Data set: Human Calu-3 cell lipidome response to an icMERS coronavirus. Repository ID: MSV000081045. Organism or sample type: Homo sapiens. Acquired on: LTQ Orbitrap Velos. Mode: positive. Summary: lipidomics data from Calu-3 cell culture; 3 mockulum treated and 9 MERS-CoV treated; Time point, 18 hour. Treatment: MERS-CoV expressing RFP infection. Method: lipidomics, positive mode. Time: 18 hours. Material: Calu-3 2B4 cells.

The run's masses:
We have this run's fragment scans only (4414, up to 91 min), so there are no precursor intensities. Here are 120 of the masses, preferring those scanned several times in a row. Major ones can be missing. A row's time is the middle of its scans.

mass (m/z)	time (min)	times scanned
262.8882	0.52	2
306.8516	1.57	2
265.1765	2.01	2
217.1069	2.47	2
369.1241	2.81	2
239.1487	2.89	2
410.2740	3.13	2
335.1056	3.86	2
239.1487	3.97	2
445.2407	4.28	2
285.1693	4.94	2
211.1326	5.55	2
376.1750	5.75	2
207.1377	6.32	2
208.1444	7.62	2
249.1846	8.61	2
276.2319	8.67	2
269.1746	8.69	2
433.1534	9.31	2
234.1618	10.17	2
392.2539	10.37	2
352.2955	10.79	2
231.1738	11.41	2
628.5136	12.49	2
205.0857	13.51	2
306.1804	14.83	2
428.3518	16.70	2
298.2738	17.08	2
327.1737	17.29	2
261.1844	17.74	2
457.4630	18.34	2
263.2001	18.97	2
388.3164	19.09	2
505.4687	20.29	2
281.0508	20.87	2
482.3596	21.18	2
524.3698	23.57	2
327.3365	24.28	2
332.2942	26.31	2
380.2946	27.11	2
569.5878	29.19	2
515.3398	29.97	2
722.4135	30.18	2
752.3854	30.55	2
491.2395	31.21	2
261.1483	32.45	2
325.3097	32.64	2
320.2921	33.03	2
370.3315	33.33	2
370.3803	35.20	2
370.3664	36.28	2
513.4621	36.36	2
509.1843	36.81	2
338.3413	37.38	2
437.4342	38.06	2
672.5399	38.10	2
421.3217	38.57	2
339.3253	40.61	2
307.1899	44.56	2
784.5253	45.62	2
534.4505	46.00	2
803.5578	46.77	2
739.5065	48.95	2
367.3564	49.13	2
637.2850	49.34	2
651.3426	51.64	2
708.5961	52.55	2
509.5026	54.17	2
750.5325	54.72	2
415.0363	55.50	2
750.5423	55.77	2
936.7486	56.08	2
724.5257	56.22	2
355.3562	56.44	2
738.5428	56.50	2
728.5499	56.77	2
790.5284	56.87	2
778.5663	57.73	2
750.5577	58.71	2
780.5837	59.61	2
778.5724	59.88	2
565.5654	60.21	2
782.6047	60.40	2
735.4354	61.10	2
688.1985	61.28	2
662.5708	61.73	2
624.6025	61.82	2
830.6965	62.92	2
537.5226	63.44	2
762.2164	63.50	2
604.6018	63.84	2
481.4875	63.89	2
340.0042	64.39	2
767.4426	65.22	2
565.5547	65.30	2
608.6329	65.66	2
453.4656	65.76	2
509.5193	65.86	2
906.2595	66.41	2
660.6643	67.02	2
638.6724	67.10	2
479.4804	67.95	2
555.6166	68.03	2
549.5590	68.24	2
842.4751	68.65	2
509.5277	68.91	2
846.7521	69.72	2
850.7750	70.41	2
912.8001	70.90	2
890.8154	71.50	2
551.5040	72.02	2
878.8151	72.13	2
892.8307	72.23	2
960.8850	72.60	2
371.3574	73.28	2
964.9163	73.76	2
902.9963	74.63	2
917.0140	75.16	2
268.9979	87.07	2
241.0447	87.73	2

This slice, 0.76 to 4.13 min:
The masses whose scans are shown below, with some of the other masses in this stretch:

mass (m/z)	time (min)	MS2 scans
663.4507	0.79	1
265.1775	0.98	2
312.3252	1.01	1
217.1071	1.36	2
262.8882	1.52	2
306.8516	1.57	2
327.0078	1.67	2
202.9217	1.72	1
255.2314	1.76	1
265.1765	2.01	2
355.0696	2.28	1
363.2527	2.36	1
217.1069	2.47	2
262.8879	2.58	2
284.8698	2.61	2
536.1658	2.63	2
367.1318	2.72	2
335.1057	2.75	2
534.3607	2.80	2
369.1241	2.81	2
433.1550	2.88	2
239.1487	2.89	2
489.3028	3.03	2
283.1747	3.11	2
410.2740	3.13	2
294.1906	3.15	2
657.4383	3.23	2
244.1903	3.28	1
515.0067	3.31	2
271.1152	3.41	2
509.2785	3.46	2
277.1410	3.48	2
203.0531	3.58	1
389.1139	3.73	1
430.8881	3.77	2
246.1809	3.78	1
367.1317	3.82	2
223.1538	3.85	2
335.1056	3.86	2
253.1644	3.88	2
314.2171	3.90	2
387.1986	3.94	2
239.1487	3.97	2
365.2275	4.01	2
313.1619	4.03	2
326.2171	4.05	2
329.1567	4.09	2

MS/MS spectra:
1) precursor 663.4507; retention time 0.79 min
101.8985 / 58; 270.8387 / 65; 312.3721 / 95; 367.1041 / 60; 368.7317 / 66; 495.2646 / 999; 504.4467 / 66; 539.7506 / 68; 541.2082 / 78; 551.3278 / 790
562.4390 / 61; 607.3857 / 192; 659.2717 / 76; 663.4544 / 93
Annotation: Tentatively Tris(2,4-di-tert-butylphenyl)phosphate, CC(C)(C)c1ccc(OP(=O)(Oc2ccc(C(C)(C)C)cc2C(C)(C)C)Oc2ccc(C(C)(C)C)cc2C(C)(C)C)c(C(C)(C)C)c1 (C42H63O4P, [M+H]+). A better scan would help confirm this. Confidence 0.54.
Fragment ions:
  663.4544 precursor
  551.3278 C34H48O4P+ (loss of C8H16)
  495.2646 C30H40O4P+ (loss of C12H24)
Candidates for C42H63O4P [M+H]+, with the chance of each:
  Tris(2,4-di-tert-butylphenyl)phosphate, CC(C)(C)c1ccc(OP(=O)(Oc2ccc(C(C)(C)C)cc2C(C)(C)C)Oc2ccc(C(C)(C)C)cc2C(C)(C)C)c(C(C)(C)C)c1, p=0.54
  something else, p=0.46

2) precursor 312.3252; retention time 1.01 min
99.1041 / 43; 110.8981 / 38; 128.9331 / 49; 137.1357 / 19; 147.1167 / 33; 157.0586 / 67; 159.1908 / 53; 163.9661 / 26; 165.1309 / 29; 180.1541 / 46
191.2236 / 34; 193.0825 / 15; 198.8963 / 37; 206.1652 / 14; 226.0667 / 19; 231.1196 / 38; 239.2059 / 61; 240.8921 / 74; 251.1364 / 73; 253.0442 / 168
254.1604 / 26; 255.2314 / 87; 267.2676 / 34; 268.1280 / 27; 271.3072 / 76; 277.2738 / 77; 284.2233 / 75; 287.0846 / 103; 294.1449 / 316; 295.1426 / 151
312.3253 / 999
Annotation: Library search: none. Formula: undetermined. Mass differences fit C2H7N to 267.2676.

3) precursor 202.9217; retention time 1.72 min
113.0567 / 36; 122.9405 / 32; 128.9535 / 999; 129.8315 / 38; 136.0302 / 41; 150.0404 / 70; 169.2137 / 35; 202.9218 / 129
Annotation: Likely inorganic or metal-containing ion. Confidence 0.65.

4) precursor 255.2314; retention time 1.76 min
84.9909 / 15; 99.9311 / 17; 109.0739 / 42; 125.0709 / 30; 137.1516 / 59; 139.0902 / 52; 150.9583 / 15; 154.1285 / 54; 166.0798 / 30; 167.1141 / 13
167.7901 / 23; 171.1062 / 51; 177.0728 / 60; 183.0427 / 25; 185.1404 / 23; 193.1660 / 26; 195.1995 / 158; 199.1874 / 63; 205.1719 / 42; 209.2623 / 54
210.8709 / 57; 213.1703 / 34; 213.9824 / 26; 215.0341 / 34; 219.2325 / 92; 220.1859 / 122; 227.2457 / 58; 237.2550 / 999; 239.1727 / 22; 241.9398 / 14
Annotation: Best ion formula, uncertain: C16H31O2+. Some main peaks are unassigned, so the spectrum may be mixed.

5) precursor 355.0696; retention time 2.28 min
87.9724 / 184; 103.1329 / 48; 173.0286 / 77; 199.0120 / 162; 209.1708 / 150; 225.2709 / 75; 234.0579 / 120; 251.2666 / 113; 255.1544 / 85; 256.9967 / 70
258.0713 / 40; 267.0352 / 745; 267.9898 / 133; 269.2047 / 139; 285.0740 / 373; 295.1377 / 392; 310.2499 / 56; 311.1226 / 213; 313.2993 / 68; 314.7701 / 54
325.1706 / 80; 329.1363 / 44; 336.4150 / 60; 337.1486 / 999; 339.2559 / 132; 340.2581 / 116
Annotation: Likely siloxane background ion. A better scan would help confirm this. Confidence 0.93.

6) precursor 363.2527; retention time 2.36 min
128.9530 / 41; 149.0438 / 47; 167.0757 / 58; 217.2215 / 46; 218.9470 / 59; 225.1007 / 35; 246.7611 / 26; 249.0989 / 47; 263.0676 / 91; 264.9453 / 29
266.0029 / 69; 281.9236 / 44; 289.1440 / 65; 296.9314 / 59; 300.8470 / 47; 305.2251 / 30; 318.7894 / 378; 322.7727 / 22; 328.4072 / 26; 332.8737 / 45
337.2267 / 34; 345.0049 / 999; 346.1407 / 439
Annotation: Best ion formula, uncertain: C22H35O4+. A better scan would help confirm this. Some main peaks are unassigned, so the spectrum may be mixed.

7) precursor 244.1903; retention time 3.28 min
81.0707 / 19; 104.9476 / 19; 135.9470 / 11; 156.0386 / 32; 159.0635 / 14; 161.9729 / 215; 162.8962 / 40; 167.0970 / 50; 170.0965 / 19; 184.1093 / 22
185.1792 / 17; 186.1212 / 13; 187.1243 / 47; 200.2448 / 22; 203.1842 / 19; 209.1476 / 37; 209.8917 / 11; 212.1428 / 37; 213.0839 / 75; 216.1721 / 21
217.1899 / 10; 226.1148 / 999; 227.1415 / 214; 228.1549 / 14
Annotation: Best ion formula, uncertain: C13H26NO3+. A better scan would help confirm this. Some main peaks are unassigned, so the spectrum may be mixed.

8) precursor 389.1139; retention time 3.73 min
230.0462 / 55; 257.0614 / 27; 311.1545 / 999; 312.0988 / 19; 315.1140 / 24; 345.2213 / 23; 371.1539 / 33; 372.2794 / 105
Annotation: The ion is C17H22N2NaO5S+. Another ion of the same compound would help confirm this. Some main peaks are unassigned, so the spectrum may be mixed.

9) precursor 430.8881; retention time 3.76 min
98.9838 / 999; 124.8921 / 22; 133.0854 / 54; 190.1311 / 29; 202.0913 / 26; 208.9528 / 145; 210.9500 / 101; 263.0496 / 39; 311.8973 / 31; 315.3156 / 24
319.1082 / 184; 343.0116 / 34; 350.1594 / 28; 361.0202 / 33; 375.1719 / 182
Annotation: Likely inorganic or metal-containing ion. A better scan would help confirm this. Confidence 0.78.

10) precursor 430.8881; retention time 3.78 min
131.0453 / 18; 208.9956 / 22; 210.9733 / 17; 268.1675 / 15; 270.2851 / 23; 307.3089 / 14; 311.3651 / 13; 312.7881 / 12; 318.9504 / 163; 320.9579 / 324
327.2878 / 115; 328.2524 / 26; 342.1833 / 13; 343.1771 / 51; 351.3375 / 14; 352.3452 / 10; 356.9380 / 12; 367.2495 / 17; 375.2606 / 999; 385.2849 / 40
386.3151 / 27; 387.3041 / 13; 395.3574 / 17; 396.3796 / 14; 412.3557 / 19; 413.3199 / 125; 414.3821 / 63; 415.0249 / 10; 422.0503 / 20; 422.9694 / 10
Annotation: Likely inorganic or metal-containing ion. A better scan would help confirm this. Confidence 0.78.

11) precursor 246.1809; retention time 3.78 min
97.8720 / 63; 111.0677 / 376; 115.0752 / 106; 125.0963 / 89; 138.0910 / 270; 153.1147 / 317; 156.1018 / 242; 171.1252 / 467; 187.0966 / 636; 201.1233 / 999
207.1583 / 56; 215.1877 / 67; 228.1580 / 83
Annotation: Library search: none. Formula: undetermined. Mass differences fit C2H7N to 201.1233. By mass alone: 156.1018 C8H14NO2+, 125.0963 C8H13O+, 115.0752 C6H11O2+.

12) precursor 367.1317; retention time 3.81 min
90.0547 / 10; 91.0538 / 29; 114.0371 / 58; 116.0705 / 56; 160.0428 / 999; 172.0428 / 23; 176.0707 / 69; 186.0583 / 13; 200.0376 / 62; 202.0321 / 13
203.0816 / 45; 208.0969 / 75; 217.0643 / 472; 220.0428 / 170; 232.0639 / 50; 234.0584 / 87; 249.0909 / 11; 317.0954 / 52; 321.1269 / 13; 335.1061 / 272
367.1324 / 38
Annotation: [M+H]+ of C17H22N2O5S, probably COC(=O)C(NC(=O)Cc1ccccc1)C1NC(C(=O)O)C(C)(C)S1. Confidence 0.72. Likely class: Carboxylic acids and derivatives.
Fragment ions:
  367.1324 precursor
  335.1061 C16H19N2O4S+ (loss of CH4O)
  317.0954 C16H17N2O3S+
  234.0584 C12H12NO2S+ (loss of C5H11NO3)
  232.0639 C9H14NO4S+ (loss of C8H9NO)
  220.0428 C11H10NO2S+ (loss of C6H13NO3)
  208.0969 C11H14NO3+ (loss of C6H9NO2S)
  203.0816 C11H11N2O2+ (loss of C6H12O3S)
  200.0376 C8H10NO3S+ (loss of C9H13NO2)
  176.0707 C10H10NO2+ (loss of C7H13NO3S)
  160.0428 C6H10NO2S+
  116.0705 C5H10NO2+
  114.0371 C5H8NS+
Candidates for C17H22N2O5S [M+H]+, with the chance of each:
  COC(=O)C(NC(=O)Cc1ccccc1)C1NC(C(=O)O)C(C)(C)S1, p=0.72
  something else, p=0.28

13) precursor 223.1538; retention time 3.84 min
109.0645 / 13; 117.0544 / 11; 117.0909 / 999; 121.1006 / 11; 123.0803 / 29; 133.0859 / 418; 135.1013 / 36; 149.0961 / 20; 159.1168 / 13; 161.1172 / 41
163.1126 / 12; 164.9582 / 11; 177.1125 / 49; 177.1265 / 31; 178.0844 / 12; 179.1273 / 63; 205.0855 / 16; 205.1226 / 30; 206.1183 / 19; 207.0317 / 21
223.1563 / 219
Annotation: Tentatively 3,6,9,12-Tetraoxatetradecan-1-ol, CCOCCOCCOCCOCCO (C10H22O5, [M+H]+). Confidence 0.68. Likely class: Organooxygen compounds.
Fragment ions:
  223.1563 precursor
  179.1273 C8H19O4+ (loss of C2H4O)
  177.1125 C8H17O4+ (loss of C2H6O)
  161.1172 C8H17O3+ (loss of C2H6O2)
  133.0859 C6H13O3+ (loss of C4H10O2)
  117.0909 C6H13O2+ (loss of C4H10O3)
Candidates for C10H22O5 [M+H]+, with the chance of each:
  3,6,9,12-Tetraoxatetradecan-1-ol, CCOCCOCCOCCOCCO, p=0.68
  something else, p=0.32

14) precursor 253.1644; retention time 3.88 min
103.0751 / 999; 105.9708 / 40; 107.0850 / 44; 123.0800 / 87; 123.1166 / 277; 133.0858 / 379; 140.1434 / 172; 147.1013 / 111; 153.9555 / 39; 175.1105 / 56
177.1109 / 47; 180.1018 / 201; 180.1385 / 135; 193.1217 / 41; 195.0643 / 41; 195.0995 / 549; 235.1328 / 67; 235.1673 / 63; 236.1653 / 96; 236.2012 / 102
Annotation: Tentatively 2,5,8,11,14-Pentaoxahexadecan-16-ol, COCCOCCOCCOCCOCCO (C11H24O6, [M+H]+). Confidence 0.59. Likely class: Organooxygen compounds.
Fragment ions:
  147.1013 C7H15O3+ (loss of C4H10O3)
  133.0858 C6H13O3+ (loss of C5H12O3)
  123.1166 C9H15+
  123.0800 C8H11O+
  107.0850 C8H11+
  103.0751 C5H11O2+ (loss of C6H14O4)
Candidates for C11H24O6 [M+H]+, with the chance of each:
  2,5,8,11,14-Pentaoxahexadecan-16-ol, COCCOCCOCCOCCOCCO, p=0.59
  something else, p=0.41

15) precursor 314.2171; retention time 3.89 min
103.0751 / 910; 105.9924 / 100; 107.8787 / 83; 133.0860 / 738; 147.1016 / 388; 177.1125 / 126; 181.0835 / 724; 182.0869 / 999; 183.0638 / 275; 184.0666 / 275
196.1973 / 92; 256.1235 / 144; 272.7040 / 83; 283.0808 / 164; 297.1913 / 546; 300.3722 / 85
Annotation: The ion is C13H32NO7+. A better scan would help confirm this.

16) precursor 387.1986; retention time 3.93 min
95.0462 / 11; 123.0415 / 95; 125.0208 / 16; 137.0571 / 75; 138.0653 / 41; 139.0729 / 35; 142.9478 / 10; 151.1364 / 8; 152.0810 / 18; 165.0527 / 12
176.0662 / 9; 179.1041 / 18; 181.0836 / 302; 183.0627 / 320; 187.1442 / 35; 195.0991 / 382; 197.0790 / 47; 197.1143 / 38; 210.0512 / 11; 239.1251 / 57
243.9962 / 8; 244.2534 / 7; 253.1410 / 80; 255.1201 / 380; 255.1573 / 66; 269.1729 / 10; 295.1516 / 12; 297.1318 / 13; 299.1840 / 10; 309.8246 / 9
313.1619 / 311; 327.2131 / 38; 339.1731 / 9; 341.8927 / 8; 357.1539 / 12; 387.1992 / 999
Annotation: Ion C17H32NaO8+, likely [M+Na]+ of C17H32O8; structure open. Confidence 0.86.
Fragment ions:
  387.1992 precursor
  313.1619 C14H26NaO6+ (loss of C3H6O2)
  255.1573 C12H24NaO4+ (loss of C5H8O4)
  255.1201 C11H20NaO5+ (loss of C6H12O3)
  253.1410 C12H22NaO4+ (loss of C5H10O4)
  239.1251 C11H20NaO4+ (loss of C6H12O4)
  197.1143 C9H18NaO3+ (loss of C8H14O5)
  197.0790 C8H14NaO4+ (loss of C9H18O4)
  195.0991 C9H16NaO3+ (loss of C8H16O5)
  183.0627 C7H12NaO4+
  181.0836 C8H14NaO3+
  179.1041 C9H16NaO2+
  139.0729 C6H12NaO2+
  137.0571 C6H10NaO2+
  125.0208 C4H6NaO3+
  123.0415 C5H8NaO2+

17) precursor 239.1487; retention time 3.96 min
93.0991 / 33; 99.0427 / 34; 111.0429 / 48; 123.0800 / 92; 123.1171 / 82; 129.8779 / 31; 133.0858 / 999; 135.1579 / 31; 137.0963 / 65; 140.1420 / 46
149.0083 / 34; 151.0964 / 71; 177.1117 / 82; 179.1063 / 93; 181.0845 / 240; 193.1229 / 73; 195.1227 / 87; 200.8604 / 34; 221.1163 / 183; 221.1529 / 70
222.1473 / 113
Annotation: [M+H]+ of C10H22O6, probably pentaethylene glycol, OCCOCCOCCOCCOCCO. Confidence 0.75. Likely class: Organooxygen compounds.
Fragment ions:
  195.1227 C8H19O5+ (loss of C2H4O)
  177.1117 C8H17O4+ (loss of C2H6O2)
  151.0964 C6H15O4+ (loss of C4H8O2)
  137.0963 C9H13O+
  133.0858 C6H13O3+ (loss of C4H10O3)
  123.1171 C9H15+
  123.0800 C8H11O+
Candidates for C10H22O6 [M+H]+, with the chance of each:
  pentaethylene glycol, OCCOCCOCCOCCOCCO, p=0.75
  something else, p=0.25

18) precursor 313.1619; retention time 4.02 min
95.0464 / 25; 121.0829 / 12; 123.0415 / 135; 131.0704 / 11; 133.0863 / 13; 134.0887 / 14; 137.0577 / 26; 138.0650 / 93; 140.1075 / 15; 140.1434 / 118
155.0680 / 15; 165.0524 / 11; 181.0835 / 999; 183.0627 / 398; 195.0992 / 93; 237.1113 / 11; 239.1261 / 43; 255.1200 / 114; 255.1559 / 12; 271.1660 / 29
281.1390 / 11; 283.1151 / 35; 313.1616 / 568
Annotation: Ion C14H26NaO6+, likely [M+Na]+ of C14H26O6; structure open. Confidence 0.87.
Fragment ions:
  313.1616 precursor
  255.1200 C11H20NaO5+ (loss of C3H6O)
  239.1261 C11H20NaO4+ (loss of C3H6O2)
  195.0992 C9H16NaO3+ (loss of C5H10O3)
  183.0627 C7H12NaO4+ (loss of C7H14O2)
  181.0835 C8H14NaO3+ (loss of C6H12O3)
  123.0415 C5H8NaO2+ (loss of C9H18O4)

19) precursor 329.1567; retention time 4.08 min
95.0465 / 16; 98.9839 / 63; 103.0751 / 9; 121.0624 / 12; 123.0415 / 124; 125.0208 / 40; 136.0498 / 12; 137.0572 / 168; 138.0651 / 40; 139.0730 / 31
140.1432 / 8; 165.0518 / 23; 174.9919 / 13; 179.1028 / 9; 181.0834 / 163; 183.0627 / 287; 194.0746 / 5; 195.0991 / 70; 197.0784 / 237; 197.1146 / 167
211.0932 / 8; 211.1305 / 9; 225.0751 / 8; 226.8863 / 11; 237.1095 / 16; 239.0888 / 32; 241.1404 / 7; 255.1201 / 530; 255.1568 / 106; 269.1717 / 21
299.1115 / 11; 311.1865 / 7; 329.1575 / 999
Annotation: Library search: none. Tentative formulas, best first: C14H26NaO7+ 0.18. Mass differences fit C2H2O3 to 255.1568, C5H8O4 to 197.1146.

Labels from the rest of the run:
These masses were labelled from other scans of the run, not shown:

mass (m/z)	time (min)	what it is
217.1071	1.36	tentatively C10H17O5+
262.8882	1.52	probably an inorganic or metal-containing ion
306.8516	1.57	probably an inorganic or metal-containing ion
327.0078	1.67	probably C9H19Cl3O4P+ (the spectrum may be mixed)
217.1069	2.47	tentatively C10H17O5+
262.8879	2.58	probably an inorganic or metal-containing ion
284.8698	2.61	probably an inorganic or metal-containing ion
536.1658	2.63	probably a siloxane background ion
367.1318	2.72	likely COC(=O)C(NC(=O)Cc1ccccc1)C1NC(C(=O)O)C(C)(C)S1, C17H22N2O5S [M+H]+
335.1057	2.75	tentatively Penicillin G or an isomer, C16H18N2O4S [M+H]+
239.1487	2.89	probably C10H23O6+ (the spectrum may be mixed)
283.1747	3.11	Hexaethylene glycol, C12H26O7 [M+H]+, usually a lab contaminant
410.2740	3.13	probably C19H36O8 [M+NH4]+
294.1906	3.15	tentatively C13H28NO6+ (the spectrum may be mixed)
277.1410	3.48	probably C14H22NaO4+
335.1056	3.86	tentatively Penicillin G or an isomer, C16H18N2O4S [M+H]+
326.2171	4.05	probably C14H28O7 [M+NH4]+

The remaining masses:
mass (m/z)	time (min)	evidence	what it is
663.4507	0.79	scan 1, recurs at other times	tentatively Tris(2,4-di-tert-butylphenyl)phosphate, C42H63O4P [M+H]+, usually a lab contaminant (perhaps background, or a peak's tail)
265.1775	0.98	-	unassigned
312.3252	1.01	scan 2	unassigned
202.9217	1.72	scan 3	probably an inorganic or metal-containing ion
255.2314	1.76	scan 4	tentatively C16H31O2+ (the spectrum may be mixed)
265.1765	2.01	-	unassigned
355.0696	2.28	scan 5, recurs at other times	probably a siloxane background ion (perhaps background, or a peak's tail)
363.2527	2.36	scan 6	tentatively C22H35O4+ (the spectrum may be mixed)
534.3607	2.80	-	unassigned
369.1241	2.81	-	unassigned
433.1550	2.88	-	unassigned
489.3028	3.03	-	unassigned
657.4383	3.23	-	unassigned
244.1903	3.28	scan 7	tentatively C13H26NO3+ (the spectrum may be mixed)
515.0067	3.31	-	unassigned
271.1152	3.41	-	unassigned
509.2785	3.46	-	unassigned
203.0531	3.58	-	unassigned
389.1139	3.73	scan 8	probably C17H22N2NaO5S+ (the spectrum may be mixed)
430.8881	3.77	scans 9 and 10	probably an inorganic or metal-containing ion
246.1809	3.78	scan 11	unassigned
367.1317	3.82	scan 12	likely COC(=O)C(NC(=O)Cc1ccccc1)C1NC(C(=O)O)C(C)(C)S1, C17H22N2O5S [M+H]+
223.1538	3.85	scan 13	tentatively 3,6,9,12-Tetraoxatetradecan-1-ol, C10H22O5 [M+H]+, usually a lab contaminant
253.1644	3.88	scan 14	tentatively 2,5,8,11,14-Pentaoxahexadecan-16-ol, C11H24O6 [M+H]+, usually a lab contaminant
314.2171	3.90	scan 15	probably C13H32NO7+
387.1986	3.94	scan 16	probably C17H32O8 [M+Na]+
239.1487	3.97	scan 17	likely pentaethylene glycol, C10H22O6 [M+H]+, usually a lab contaminant
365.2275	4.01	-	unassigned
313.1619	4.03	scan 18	probably C14H26O6 [M+Na]+
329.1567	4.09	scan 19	unassigned